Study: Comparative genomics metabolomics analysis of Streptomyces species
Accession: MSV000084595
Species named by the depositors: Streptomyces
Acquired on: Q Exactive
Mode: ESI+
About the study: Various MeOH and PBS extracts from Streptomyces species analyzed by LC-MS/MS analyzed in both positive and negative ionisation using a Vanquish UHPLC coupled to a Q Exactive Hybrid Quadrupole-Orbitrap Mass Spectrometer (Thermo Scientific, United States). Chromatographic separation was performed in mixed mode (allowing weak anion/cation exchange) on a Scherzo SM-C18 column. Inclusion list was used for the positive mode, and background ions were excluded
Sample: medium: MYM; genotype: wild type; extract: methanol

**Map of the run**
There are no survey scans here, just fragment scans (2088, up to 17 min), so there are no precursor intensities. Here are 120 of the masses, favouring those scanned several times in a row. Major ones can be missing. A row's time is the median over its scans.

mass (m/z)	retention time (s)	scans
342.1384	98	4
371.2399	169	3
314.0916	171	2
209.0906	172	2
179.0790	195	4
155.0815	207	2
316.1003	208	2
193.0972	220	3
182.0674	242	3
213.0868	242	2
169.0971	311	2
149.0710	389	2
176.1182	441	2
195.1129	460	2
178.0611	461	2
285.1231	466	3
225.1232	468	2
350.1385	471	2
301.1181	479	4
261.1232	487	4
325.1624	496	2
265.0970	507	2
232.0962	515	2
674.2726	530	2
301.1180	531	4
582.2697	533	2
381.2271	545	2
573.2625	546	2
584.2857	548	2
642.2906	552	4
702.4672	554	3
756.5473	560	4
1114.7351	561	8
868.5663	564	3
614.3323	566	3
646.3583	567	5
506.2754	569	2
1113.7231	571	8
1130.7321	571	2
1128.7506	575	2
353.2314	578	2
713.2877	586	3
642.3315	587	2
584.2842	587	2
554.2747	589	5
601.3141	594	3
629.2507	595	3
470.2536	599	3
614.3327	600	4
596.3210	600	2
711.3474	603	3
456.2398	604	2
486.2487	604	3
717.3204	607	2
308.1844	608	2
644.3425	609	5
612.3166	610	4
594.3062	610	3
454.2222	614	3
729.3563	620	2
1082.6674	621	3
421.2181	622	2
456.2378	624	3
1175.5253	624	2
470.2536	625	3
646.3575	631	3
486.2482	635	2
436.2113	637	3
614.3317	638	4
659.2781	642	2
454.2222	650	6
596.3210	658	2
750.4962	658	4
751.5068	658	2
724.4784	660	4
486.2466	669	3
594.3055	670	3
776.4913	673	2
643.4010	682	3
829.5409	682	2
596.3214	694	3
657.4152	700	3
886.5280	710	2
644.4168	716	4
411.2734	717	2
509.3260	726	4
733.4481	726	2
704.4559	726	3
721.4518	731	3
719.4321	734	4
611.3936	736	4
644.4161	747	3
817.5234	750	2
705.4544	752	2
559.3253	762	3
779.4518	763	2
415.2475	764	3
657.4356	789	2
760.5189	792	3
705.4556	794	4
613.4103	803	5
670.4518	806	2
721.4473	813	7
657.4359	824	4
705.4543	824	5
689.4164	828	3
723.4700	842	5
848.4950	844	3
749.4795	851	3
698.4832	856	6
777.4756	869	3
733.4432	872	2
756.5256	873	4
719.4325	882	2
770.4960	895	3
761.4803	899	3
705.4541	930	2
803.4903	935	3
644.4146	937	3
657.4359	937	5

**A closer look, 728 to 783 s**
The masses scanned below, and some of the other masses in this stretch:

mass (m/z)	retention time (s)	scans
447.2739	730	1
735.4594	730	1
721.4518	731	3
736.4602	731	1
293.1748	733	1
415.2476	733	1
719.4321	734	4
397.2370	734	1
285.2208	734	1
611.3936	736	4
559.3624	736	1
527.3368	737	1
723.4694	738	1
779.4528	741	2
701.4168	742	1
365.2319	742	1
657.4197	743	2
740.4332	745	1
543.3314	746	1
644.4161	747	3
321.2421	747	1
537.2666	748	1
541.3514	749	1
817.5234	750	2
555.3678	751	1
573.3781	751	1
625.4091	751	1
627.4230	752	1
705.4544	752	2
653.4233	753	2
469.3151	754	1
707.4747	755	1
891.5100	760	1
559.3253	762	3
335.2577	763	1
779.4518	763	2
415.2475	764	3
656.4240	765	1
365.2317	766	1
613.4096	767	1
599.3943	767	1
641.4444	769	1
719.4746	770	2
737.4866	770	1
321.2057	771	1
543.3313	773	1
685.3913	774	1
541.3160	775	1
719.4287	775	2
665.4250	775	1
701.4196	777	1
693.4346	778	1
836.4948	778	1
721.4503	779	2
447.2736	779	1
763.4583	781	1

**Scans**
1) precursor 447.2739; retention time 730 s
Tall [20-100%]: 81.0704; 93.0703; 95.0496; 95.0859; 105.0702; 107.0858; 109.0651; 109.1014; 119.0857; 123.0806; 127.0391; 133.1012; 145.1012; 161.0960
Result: Tentative composition C26H39O6+. (p = 0.86).
Peak formulas, by exact mass: m/z 161.0960 C11H13O+ | m/z 145.1012 C11H13+ | m/z 133.1012 C10H13+ | m/z 127.0391 C6H7O3+ | m/z 123.0806 C8H11O+ | m/z 119.0857 C9H11+ | m/z 109.1014 C8H13+ | m/z 109.0651 C7H9O+ | m/z 107.0858 C8H11+ | m/z 105.0702 C8H9+ | m/z 95.0859 C7H11+ | m/z 95.0496 C6H7O+ | m/z 93.0703 C7H9+ | m/z 81.0704 C6H9+

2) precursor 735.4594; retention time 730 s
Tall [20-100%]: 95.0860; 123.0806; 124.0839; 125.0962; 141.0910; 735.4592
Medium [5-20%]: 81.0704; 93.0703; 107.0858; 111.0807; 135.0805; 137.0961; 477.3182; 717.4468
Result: Small ions: 141.0910 C8H13O2+, 137.0961 C9H13O+, 135.0805 C9H11O+, 125.0962 C8H13O+, 123.0806 C8H11O+, 111.0807 C7H11O+, 107.0858 C8H11+, 95.0860 C7H11+, 93.0703 C7H9+, 81.0704 C6H9+. Formula candidates: C43H63N2O8+, score 0.09.

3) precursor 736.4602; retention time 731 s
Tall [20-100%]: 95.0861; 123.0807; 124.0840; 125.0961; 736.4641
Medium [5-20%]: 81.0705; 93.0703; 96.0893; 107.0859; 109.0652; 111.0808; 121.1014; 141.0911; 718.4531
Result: Tentative composition C40H66NO11+. (p = 0.79).
Peak formulas, by exact mass: m/z 736.4641 C40H66NO11+ precursor | m/z 718.4531 C40H64NO10+ (loss of H2O) | m/z 141.0911 C8H13O2+ | m/z 125.0961 C8H13O+ | m/z 123.0807 C8H11O+ | m/z 121.1014 C9H13+ | m/z 111.0808 C7H11O+ | m/z 109.0652 C7H9O+ | m/z 107.0859 C8H11+ | m/z 95.0861 C7H11+ | m/z 93.0703 C7H9+ | m/z 81.0705 C6H9+

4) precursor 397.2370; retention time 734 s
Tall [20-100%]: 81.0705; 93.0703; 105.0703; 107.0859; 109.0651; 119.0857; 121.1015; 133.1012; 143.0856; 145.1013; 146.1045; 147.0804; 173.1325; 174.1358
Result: Tentative composition C25H33O4+. (p = 0.80).
Peak formulas, by exact mass: m/z 173.1325 C13H17+ | m/z 147.0804 C10H11O+ | m/z 145.1013 C11H13+ | m/z 143.0856 C11H11+ | m/z 133.1012 C10H13+ | m/z 121.1015 C9H13+ | m/z 119.0857 C9H11+ | m/z 109.0651 C7H9O+ | m/z 107.0859 C8H11+ | m/z 105.0703 C8H9+ | m/z 93.0703 C7H9+ | m/z 81.0705 C6H9+
Ranked candidates for C25H32O4 [M+H]+: CC(C=CC=C(C)CCCc1ccoc1)=CCCC(C)C=C1OC(=O)C(C)=C1O: 0.13 | CC(=CC1C=C(C)C2CCC(C)C2C12OC(O)=C(C)C2=O)CCCc1ccoc1: 0.09 | CC(=CC=CC1(C)CCCc2ccoc21)CCCC(C)C=C1OC(=O)C(C)=C1O: 0.04 | other: 0.74

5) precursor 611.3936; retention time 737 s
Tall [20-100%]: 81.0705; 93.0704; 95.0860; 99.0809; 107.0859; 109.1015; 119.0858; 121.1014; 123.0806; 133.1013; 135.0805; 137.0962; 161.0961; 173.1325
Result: Formula candidates: C37H55O7+, score 0.81. If right, neutral C37H54O7, [M+H]+. If C37H55O7+: fragments: 173.1325 C13H17+, 161.0961 C11H13O+, 137.0962 C9H13O+, 135.0805 C9H11O+, 133.1013 C10H13+, 123.0806 C8H11O+, 121.1014 C9H13+, 119.0858 C9H11+, 109.1015 C8H13+, 107.0859 C8H11+, 99.0809 C6H11O+, 95.0860 C7H11+, 93.0704 C7H9+, 81.0705 C6H9+.

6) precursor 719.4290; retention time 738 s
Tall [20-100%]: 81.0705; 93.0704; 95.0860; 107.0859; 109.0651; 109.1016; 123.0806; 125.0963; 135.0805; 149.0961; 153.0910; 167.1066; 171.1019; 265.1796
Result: Small ions: 171.1019 C9H15O3+, 149.0961 C10H13O+, 135.0805 C9H11O+, 125.0963 C8H13O+, 123.0806 C8H11O+, 109.1016 C8H13+, 109.0651 C7H9O+, 107.0859 C8H11+, 95.0860 C7H11+, 93.0704 C7H9+, 81.0705 C6H9+.

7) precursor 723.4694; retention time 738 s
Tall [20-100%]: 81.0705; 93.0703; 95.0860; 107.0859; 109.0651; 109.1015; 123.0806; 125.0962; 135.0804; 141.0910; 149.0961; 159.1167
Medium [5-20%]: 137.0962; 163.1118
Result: Tentative composition C40H67O11+. (p = 0.59).
Peak formulas, by exact mass: m/z 163.1118 C11H15O+ | m/z 159.1167 C12H15+ | m/z 149.0961 C10H13O+ | m/z 141.0910 C8H13O2+ | m/z 137.0962 C9H13O+ | m/z 135.0804 C9H11O+ | m/z 125.0962 C8H13O+ | m/z 123.0806 C8H11O+ | m/z 109.1015 C8H13+ | m/z 109.0651 C7H9O+ | m/z 107.0859 C8H11+ | m/z 95.0860 C7H11+ | m/z 93.0703 C7H9+ | m/z 81.0705 C6H9+

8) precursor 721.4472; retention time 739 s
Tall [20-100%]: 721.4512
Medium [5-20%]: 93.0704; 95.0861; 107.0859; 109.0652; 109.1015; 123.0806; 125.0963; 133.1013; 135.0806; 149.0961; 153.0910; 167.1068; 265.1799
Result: Small ions: 149.0961 C10H13O+, 135.0806 C9H11O+, 133.1013 C10H13+, 125.0963 C8H13O+, 123.0806 C8H11O+, 109.1015 C8H13+, 109.0652 C7H9O+, 107.0859 C8H11+, 95.0861 C7H11+, 93.0704 C7H9+. Formula candidates: C47H61O6+, score 0.14.

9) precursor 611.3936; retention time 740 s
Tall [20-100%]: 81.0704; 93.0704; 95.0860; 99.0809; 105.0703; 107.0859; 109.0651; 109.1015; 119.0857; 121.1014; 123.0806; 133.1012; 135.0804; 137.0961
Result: The ion is best explained as C37H55O7+.
Peak formulas, by exact mass: m/z 137.0961 C9H13O+ | m/z 135.0804 C9H11O+ | m/z 133.1012 C10H13+ | m/z 123.0806 C8H11O+ | m/z 121.1014 C9H13+ | m/z 119.0857 C9H11+ | m/z 109.1015 C8H13+ | m/z 109.0651 C7H9O+ | m/z 107.0859 C8H11+ | m/z 105.0703 C8H9+ | m/z 99.0809 C6H11O+ | m/z 95.0860 C7H11+ | m/z 93.0704 C7H9+ | m/z 81.0704 C6H9+

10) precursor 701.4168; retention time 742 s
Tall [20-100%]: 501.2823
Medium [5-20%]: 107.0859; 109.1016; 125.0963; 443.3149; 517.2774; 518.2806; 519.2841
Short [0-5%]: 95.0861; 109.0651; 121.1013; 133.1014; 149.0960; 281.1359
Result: Small ions: 125.0963 C8H13O+, 109.1016 C8H13+, 107.0859 C8H11+.

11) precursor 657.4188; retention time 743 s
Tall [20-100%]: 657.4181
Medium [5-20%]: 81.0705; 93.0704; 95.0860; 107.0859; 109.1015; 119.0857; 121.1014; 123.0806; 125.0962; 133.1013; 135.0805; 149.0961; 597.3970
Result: Small ions: 149.0961 C10H13O+, 135.0805 C9H11O+, 133.1013 C10H13+, 125.0962 C8H13O+, 123.0806 C8H11O+, 121.1014 C9H13+, 119.0857 C9H11+, 109.1015 C8H13+, 107.0859 C8H11+, 95.0860 C7H11+, 93.0704 C7H9+, 81.0705 C6H9+.

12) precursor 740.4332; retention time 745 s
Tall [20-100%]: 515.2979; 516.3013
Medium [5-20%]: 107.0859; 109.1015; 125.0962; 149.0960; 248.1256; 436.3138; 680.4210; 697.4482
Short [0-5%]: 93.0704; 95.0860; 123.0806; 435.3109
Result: Tentative composition C40H63NNaO10+.

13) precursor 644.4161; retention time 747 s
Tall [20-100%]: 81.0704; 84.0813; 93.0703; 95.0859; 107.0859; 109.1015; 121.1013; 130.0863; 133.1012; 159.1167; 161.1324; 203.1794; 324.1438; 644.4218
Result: Composition C37H58NO8+; not identified further. (p = 0.98).
Peak formulas, by exact mass: m/z 644.4218 C37H58NO8+ precursor | m/z 324.1438 C16H22NO6+ | m/z 203.1794 C15H23+ | m/z 161.1324 C12H17+ | m/z 159.1167 C12H15+ | m/z 133.1012 C10H13+ | m/z 130.0863 C6H12NO2+ | m/z 121.1013 C9H13+ | m/z 109.1015 C8H13+ | m/z 107.0859 C8H11+ | m/z 95.0859 C7H11+ | m/z 93.0703 C7H9+ | m/z 84.0813 C5H10N+ | m/z 81.0704 C6H9+

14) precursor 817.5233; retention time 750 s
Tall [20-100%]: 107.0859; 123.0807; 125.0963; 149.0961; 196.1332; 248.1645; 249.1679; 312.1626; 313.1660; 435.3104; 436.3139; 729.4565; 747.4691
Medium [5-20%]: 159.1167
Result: Small ions: 159.1167 C12H15+, 149.0961 C10H13O+, 125.0963 C8H13O+, 123.0807 C8H11O+, 107.0859 C8H11+.

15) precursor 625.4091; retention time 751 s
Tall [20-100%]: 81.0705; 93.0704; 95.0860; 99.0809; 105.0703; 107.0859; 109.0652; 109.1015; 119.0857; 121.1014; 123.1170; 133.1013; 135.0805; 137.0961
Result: Formula candidates: C38H57O7+, score 0.76. If right, neutral C38H56O7, [M+H]+. If C38H57O7+: assigned product ions: 137.0961 C9H13O+, 135.0805 C9H11O+, 133.1013 C10H13+, 123.1170 C9H15+, 121.1014 C9H13+, 119.0857 C9H11+, 109.1015 C8H13+, 109.0652 C7H9O+, 107.0859 C8H11+, 105.0703 C8H9+, 99.0809 C6H11O+, 95.0860 C7H11+, 93.0704 C7H9+, 81.0705 C6H9+.

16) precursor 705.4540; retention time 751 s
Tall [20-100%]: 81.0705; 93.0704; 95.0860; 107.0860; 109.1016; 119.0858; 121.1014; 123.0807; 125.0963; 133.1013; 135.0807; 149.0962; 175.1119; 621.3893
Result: Small ions: 149.0962 C10H13O+, 135.0807 C9H11O+, 133.1013 C10H13+, 125.0963 C8H13O+, 123.0807 C8H11O+, 121.1014 C9H13+, 119.0858 C9H11+, 109.1016 C8H13+, 107.0860 C8H11+, 95.0860 C7H11+, 93.0704 C7H9+, 81.0705 C6H9+.

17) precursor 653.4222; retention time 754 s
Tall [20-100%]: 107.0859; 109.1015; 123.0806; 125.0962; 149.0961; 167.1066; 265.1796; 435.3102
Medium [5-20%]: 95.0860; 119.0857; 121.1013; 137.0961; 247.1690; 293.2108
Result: Small ions: 149.0961 C10H13O+, 137.0961 C9H13O+, 125.0962 C8H13O+, 123.0806 C8H11O+, 121.1013 C9H13+, 119.0857 C9H11+, 109.1015 C8H13+, 107.0859 C8H11+, 95.0860 C7H11+.

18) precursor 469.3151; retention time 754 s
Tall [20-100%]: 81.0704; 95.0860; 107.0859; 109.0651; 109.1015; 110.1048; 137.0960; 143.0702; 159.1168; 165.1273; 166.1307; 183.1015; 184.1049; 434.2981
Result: Small ions: 165.1273 C11H17O+, 159.1168 C12H15+, 143.0702 C7H11O3+, 137.0960 C9H13O+, 109.1015 C8H13+, 109.0651 C7H9O+, 107.0859 C8H11+, 95.0860 C7H11+, 81.0704 C6H9+. Formula candidates: C26H45O7+, score 0.27.

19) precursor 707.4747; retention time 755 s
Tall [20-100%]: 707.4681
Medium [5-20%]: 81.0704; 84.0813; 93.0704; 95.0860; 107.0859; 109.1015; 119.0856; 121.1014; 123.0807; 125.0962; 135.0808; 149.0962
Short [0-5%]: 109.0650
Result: Small ions: 149.0962 C10H13O+, 135.0808 C9H11O+, 125.0962 C8H13O+, 123.0807 C8H11O+, 121.1014 C9H13+, 119.0856 C9H11+, 109.1015 C8H13+, 109.0650 C7H9O+, 107.0859 C8H11+, 95.0860 C7H11+, 93.0704 C7H9+, 84.0813 C5H10N+, 81.0704 C6H9+. Commonly read as 84.0813 (lysine or pipecolate immonium), though other structures fit. Formula candidates: C39H68N2O7P+, score 0.09.

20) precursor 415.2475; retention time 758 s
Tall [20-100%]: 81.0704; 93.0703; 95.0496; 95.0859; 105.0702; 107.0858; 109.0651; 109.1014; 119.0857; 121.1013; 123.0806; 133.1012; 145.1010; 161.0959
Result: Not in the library, but it fragments like Atranone B (COC1=C(C(C)C)C2CC=C(C)C3OC(C)(O)C4C(=O)OC(=C(C)CCC2(C)OC1=O)C34) offset by -31.9898 = -O2. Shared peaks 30, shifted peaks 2. That gives C25H34O5 ([M+H]+). The formula is firmer than the structure.
Peak formulas, by exact mass: m/z 161.0959 C11H13O+ | m/z 145.1010 C11H13+ | m/z 133.1012 C10H13+ | m/z 123.0806 C8H11O+ | m/z 121.1013 C9H13+ | m/z 119.0857 C9H11+ | m/z 109.1014 C8H13+ | m/z 109.0651 C7H9O+ | m/z 107.0858 C8H11+ | m/z 105.0702 C8H9+ | m/z 95.0859 C7H11+ | m/z 95.0496 C6H7O+ | m/z 93.0703 C7H9+ | m/z 81.0704 C6H9+

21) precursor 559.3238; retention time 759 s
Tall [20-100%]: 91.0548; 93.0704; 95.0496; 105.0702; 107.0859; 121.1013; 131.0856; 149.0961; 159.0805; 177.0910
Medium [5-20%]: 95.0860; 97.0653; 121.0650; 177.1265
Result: Small ions: 149.0961 C10H13O+, 131.0856 C10H11+, 121.1013 C9H13+, 121.0650 C8H9O+, 107.0859 C8H11+, 105.0702 C8H9+, 97.0653 C6H9O+, 95.0860 C7H11+, 95.0496 C6H7O+, 93.0704 C7H9+, 91.0548 C7H7+. Commonly read as 91.0548 (benzyl or tropylium), though other structures fit. Formula candidates: C25H52O11P+, score 0.36; C30H48NaO8+, score 0.19.

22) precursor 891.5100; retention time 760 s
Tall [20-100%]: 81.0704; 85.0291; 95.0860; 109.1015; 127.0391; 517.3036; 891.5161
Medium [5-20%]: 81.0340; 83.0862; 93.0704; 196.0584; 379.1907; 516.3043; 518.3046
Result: Small ions: 127.0391 C6H7O3+, 109.1015 C8H13+, 95.0860 C7H11+, 93.0704 C7H9+, 85.0291 C4H5O2+, 83.0862 C6H11+, 81.0704 C6H9+, 81.0340 C5H5O+.

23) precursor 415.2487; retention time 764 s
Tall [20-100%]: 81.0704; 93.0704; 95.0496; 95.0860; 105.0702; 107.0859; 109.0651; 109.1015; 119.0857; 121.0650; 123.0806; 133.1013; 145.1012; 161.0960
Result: Level 3: related to the [M+H]+ ion of Atranone B, COC1=C(C(C)C)C2CC=C(C)C3OC(C)(O)C4C(=O)OC(=C(C)CCC2(C)OC1=O)C34, with -O2 (-31.9898 Da). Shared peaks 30, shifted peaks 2. So [M+H]+ of C25H34O5. Treat the relationship as a lead only.
Peak formulas, by exact mass: m/z 161.0960 C11H13O+ | m/z 145.1012 C11H13+ | m/z 133.1013 C10H13+ | m/z 123.0806 C8H11O+ | m/z 121.0650 C8H9O+ | m/z 119.0857 C9H11+ | m/z 109.1015 C8H13+ | m/z 109.0651 C7H9O+ | m/z 107.0859 C8H11+ | m/z 105.0702 C8H9+ | m/z 95.0860 C7H11+ | m/z 95.0496 C6H7O+ | m/z 93.0704 C7H9+ | m/z 81.0704 C6H9+

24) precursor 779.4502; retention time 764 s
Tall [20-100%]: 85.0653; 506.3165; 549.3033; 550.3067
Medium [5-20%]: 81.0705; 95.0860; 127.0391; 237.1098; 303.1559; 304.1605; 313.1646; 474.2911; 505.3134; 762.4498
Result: Small ions: 127.0391 C6H7O3+, 95.0860 C7H11+, 85.0653 C5H9O+, 81.0705 C6H9+.

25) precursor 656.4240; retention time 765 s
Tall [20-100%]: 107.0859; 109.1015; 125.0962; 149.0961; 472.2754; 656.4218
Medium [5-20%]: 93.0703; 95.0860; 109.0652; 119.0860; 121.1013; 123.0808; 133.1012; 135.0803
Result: Small ions: 149.0961 C10H13O+, 135.0803 C9H11O+, 133.1012 C10H13+, 125.0962 C8H13O+, 123.0808 C8H11O+, 121.1013 C9H13+, 119.0860 C9H11+, 109.1015 C8H13+, 109.0652 C7H9O+, 107.0859 C8H11+, 95.0860 C7H11+, 93.0703 C7H9+.

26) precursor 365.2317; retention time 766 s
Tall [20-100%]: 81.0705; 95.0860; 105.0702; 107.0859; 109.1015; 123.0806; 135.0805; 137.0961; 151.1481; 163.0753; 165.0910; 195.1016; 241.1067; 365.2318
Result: Likely formula C21H32O5 ([M+H]+, ion C21H33O5+). (p = 0.72).
Peak formulas, by exact mass: m/z 365.2318 C21H33O5+ precursor | m/z 241.1067 C12H17O5+ | m/z 195.1016 C11H15O3+ | m/z 165.0910 C10H13O2+ | m/z 163.0753 C10H11O2+ | m/z 151.1481 C11H19+ | m/z 137.0961 C9H13O+ | m/z 135.0805 C9H11O+ | m/z 123.0806 C8H11O+ | m/z 109.1015 C8H13+ | m/z 107.0859 C8H11+ | m/z 105.0702 C8H9+ | m/z 95.0860 C7H11+ | m/z 81.0705 C6H9+

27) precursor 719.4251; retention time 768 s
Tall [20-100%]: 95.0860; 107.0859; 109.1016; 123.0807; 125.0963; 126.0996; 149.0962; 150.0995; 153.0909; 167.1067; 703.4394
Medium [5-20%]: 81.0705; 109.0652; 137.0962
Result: Small ions: 149.0962 C10H13O+, 137.0962 C9H13O+, 125.0963 C8H13O+, 123.0807 C8H11O+, 109.1016 C8H13+, 109.0652 C7H9O+, 107.0859 C8H11+, 95.0860 C7H11+, 81.0705 C6H9+.

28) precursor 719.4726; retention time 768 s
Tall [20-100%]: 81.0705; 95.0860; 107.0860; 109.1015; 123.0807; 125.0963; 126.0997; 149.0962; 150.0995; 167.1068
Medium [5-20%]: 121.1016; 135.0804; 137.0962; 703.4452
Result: Tentative composition C41H67O10+. Another ion of the same compound would help confirm this. (p = 0.89).
Peak formulas, by exact mass: m/z 703.4452 C40H63O10+ (loss of CH4) | m/z 167.1068 C10H15O2+ | m/z 149.0962 C10H13O+ | m/z 137.0962 C9H13O+ | m/z 135.0804 C9H11O+ | m/z 125.0963 C8H13O+ | m/z 123.0807 C8H11O+ | m/z 121.1016 C9H13+ | m/z 109.1015 C8H13+ | m/z 107.0860 C8H11+ | m/z 95.0860 C7H11+ | m/z 81.0705 C6H9+

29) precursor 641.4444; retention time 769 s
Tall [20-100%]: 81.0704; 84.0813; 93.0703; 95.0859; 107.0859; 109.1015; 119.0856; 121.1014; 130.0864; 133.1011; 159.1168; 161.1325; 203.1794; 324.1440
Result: Small ions: 161.1325 C12H17+, 159.1168 C12H15+, 133.1011 C10H13+, 130.0864 C6H12NO2+, 121.1014 C9H13+, 119.0856 C9H11+, 109.1015 C8H13+, 107.0859 C8H11+, 95.0859 C7H11+, 93.0703 C7H9+, 84.0813 C5H10N+, 81.0704 C6H9+. Commonly read as 84.0813 (lysine or pipecolate immonium), though other structures fit.

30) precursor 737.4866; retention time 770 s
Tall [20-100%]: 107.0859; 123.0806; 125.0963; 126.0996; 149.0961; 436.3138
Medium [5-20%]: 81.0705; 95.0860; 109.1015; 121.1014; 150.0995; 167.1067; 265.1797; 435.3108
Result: Small ions: 149.0961 C10H13O+, 125.0963 C8H13O+, 123.0806 C8H11O+, 121.1014 C9H13+, 109.1015 C8H13+, 107.0859 C8H11+, 95.0860 C7H11+, 81.0705 C6H9+. Formula candidates: C40H70N2O8P+, score 0.20.

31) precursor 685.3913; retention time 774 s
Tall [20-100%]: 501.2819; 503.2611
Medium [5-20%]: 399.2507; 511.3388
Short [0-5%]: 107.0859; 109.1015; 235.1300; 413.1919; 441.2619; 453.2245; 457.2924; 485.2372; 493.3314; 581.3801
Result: Likely formula C37H58O10 ([M+Na]+, ion C37H58NaO10+). This scan alone may not settle the call. (p = 0.75).
Peak formulas, by exact mass: m/z 511.3388 C30H48NaO5+ | m/z 503.2611 C26H40NaO8+ | m/z 501.2819 C27H42NaO7+ | m/z 485.2372 C22H38NaO10+ | m/z 457.2924 C26H42NaO5+ | m/z 453.2245 C25H34NaO6+ | m/z 399.2507 C23H36NaO4+ | m/z 109.1015 C8H13+ | m/z 107.0859 C8H11+

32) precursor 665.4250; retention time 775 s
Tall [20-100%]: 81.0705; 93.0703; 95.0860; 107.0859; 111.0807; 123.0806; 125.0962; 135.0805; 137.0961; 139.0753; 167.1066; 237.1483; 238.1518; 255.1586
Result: Tentative composition C37H61O10+. (p = 0.79).
Peak formulas, by exact mass: m/z 255.1586 C14H23O4+ | m/z 237.1483 C14H21O3+ | m/z 167.1066 C10H15O2+ | m/z 139.0753 C8H11O2+ | m/z 137.0961 C9H13O+ | m/z 135.0805 C9H11O+ | m/z 125.0962 C8H13O+ | m/z 123.0806 C8H11O+ | m/z 111.0807 C7H11O+ | m/z 107.0859 C8H11+ | m/z 95.0860 C7H11+ | m/z 93.0703 C7H9+ | m/z 81.0705 C6H9+

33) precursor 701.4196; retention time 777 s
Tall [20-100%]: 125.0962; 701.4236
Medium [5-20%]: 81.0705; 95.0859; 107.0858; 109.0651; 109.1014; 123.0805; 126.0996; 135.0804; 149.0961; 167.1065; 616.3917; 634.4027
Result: Small ions: 149.0961 C10H13O+, 135.0804 C9H11O+, 125.0962 C8H13O+, 123.0805 C8H11O+, 109.1014 C8H13+, 109.0651 C7H9O+, 107.0858 C8H11+, 95.0859 C7H11+, 81.0705 C6H9+. Formula candidates: C47H57O5+, score 0.36.

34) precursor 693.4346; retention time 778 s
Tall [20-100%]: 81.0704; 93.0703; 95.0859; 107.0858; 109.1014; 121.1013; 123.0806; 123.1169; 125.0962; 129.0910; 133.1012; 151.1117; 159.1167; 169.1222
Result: Small ions: 159.1167 C12H15+, 151.1117 C10H15O+, 133.1012 C10H13+, 129.0910 C7H13O2+, 125.0962 C8H13O+, 123.1169 C9H15+, 123.0806 C8H11O+, 121.1013 C9H13+, 109.1014 C8H13+, 107.0858 C8H11+, 95.0859 C7H11+, 93.0703 C7H9+, 81.0704 C6H9+. Formula candidates: C42H61O8+, score 0.28; C35H66O11P+, score 0.20.

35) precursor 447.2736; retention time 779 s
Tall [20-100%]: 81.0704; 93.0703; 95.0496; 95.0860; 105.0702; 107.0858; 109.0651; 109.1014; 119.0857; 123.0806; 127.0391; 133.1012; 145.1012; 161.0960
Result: Tentative composition C26H39O6+. (p = 0.86).
Peak formulas, by exact mass: m/z 161.0960 C11H13O+ | m/z 145.1012 C11H13+ | m/z 133.1012 C10H13+ | m/z 127.0391 C6H7O3+ | m/z 123.0806 C8H11O+ | m/z 119.0857 C9H11+ | m/z 109.1014 C8H13+ | m/z 109.0651 C7H9O+ | m/z 107.0858 C8H11+ | m/z 105.0702 C8H9+ | m/z 95.0860 C7H11+ | m/z 95.0496 C6H7O+ | m/z 93.0703 C7H9+ | m/z 81.0704 C6H9+

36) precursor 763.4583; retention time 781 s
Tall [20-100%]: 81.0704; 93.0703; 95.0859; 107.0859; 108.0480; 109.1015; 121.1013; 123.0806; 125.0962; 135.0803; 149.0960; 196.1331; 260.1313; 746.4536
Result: Small ions: 149.0960 C10H13O+, 135.0803 C9H11O+, 125.0962 C8H13O+, 123.0806 C8H11O+, 121.1013 C9H13+, 109.1015 C8H13+, 107.0859 C8H11+, 95.0859 C7H11+, 93.0703 C7H9+, 81.0704 C6H9+.

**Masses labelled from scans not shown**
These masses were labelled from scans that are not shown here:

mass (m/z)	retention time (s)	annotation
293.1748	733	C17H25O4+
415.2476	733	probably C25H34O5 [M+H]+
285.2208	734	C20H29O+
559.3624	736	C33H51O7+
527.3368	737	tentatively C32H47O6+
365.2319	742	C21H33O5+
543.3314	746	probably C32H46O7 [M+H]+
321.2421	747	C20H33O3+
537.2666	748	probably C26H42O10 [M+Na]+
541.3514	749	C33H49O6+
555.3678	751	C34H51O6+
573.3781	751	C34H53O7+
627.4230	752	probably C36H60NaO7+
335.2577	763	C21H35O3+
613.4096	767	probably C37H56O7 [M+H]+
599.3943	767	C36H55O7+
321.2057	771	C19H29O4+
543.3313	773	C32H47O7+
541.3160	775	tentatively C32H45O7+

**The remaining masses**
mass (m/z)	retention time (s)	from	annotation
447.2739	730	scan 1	tentatively C26H39O6+
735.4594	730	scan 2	unassigned
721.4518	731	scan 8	unassigned
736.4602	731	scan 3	tentatively C40H66NO11+
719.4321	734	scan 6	unassigned
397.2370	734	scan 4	tentatively C25H33O4+
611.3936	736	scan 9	C37H55O7+
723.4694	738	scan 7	tentatively C40H67O11+
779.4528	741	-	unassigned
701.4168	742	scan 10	unassigned
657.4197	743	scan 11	unassigned
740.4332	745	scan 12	tentatively C40H63NNaO10+
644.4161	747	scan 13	C37H58NO8+
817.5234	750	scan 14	unassigned
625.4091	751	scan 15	unassigned
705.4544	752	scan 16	unassigned
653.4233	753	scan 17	unassigned
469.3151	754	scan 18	unassigned
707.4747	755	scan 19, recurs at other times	unassigned (perhaps background, or a peak's tail)
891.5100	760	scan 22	unassigned
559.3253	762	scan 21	unassigned
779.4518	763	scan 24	unassigned
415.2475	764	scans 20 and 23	probably C25H34O5 [M+H]+
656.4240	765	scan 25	unassigned
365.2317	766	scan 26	probably C21H32O5 [M+H]+
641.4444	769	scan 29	unassigned
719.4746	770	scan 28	tentatively C41H67O10+
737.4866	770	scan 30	unassigned
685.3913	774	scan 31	probably C37H58O10 [M+Na]+
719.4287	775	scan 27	unassigned
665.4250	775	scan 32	tentatively C37H61O10+
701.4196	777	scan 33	unassigned
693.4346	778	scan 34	unassigned
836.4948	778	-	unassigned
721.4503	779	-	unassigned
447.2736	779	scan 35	tentatively C26H39O6+
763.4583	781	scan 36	unassigned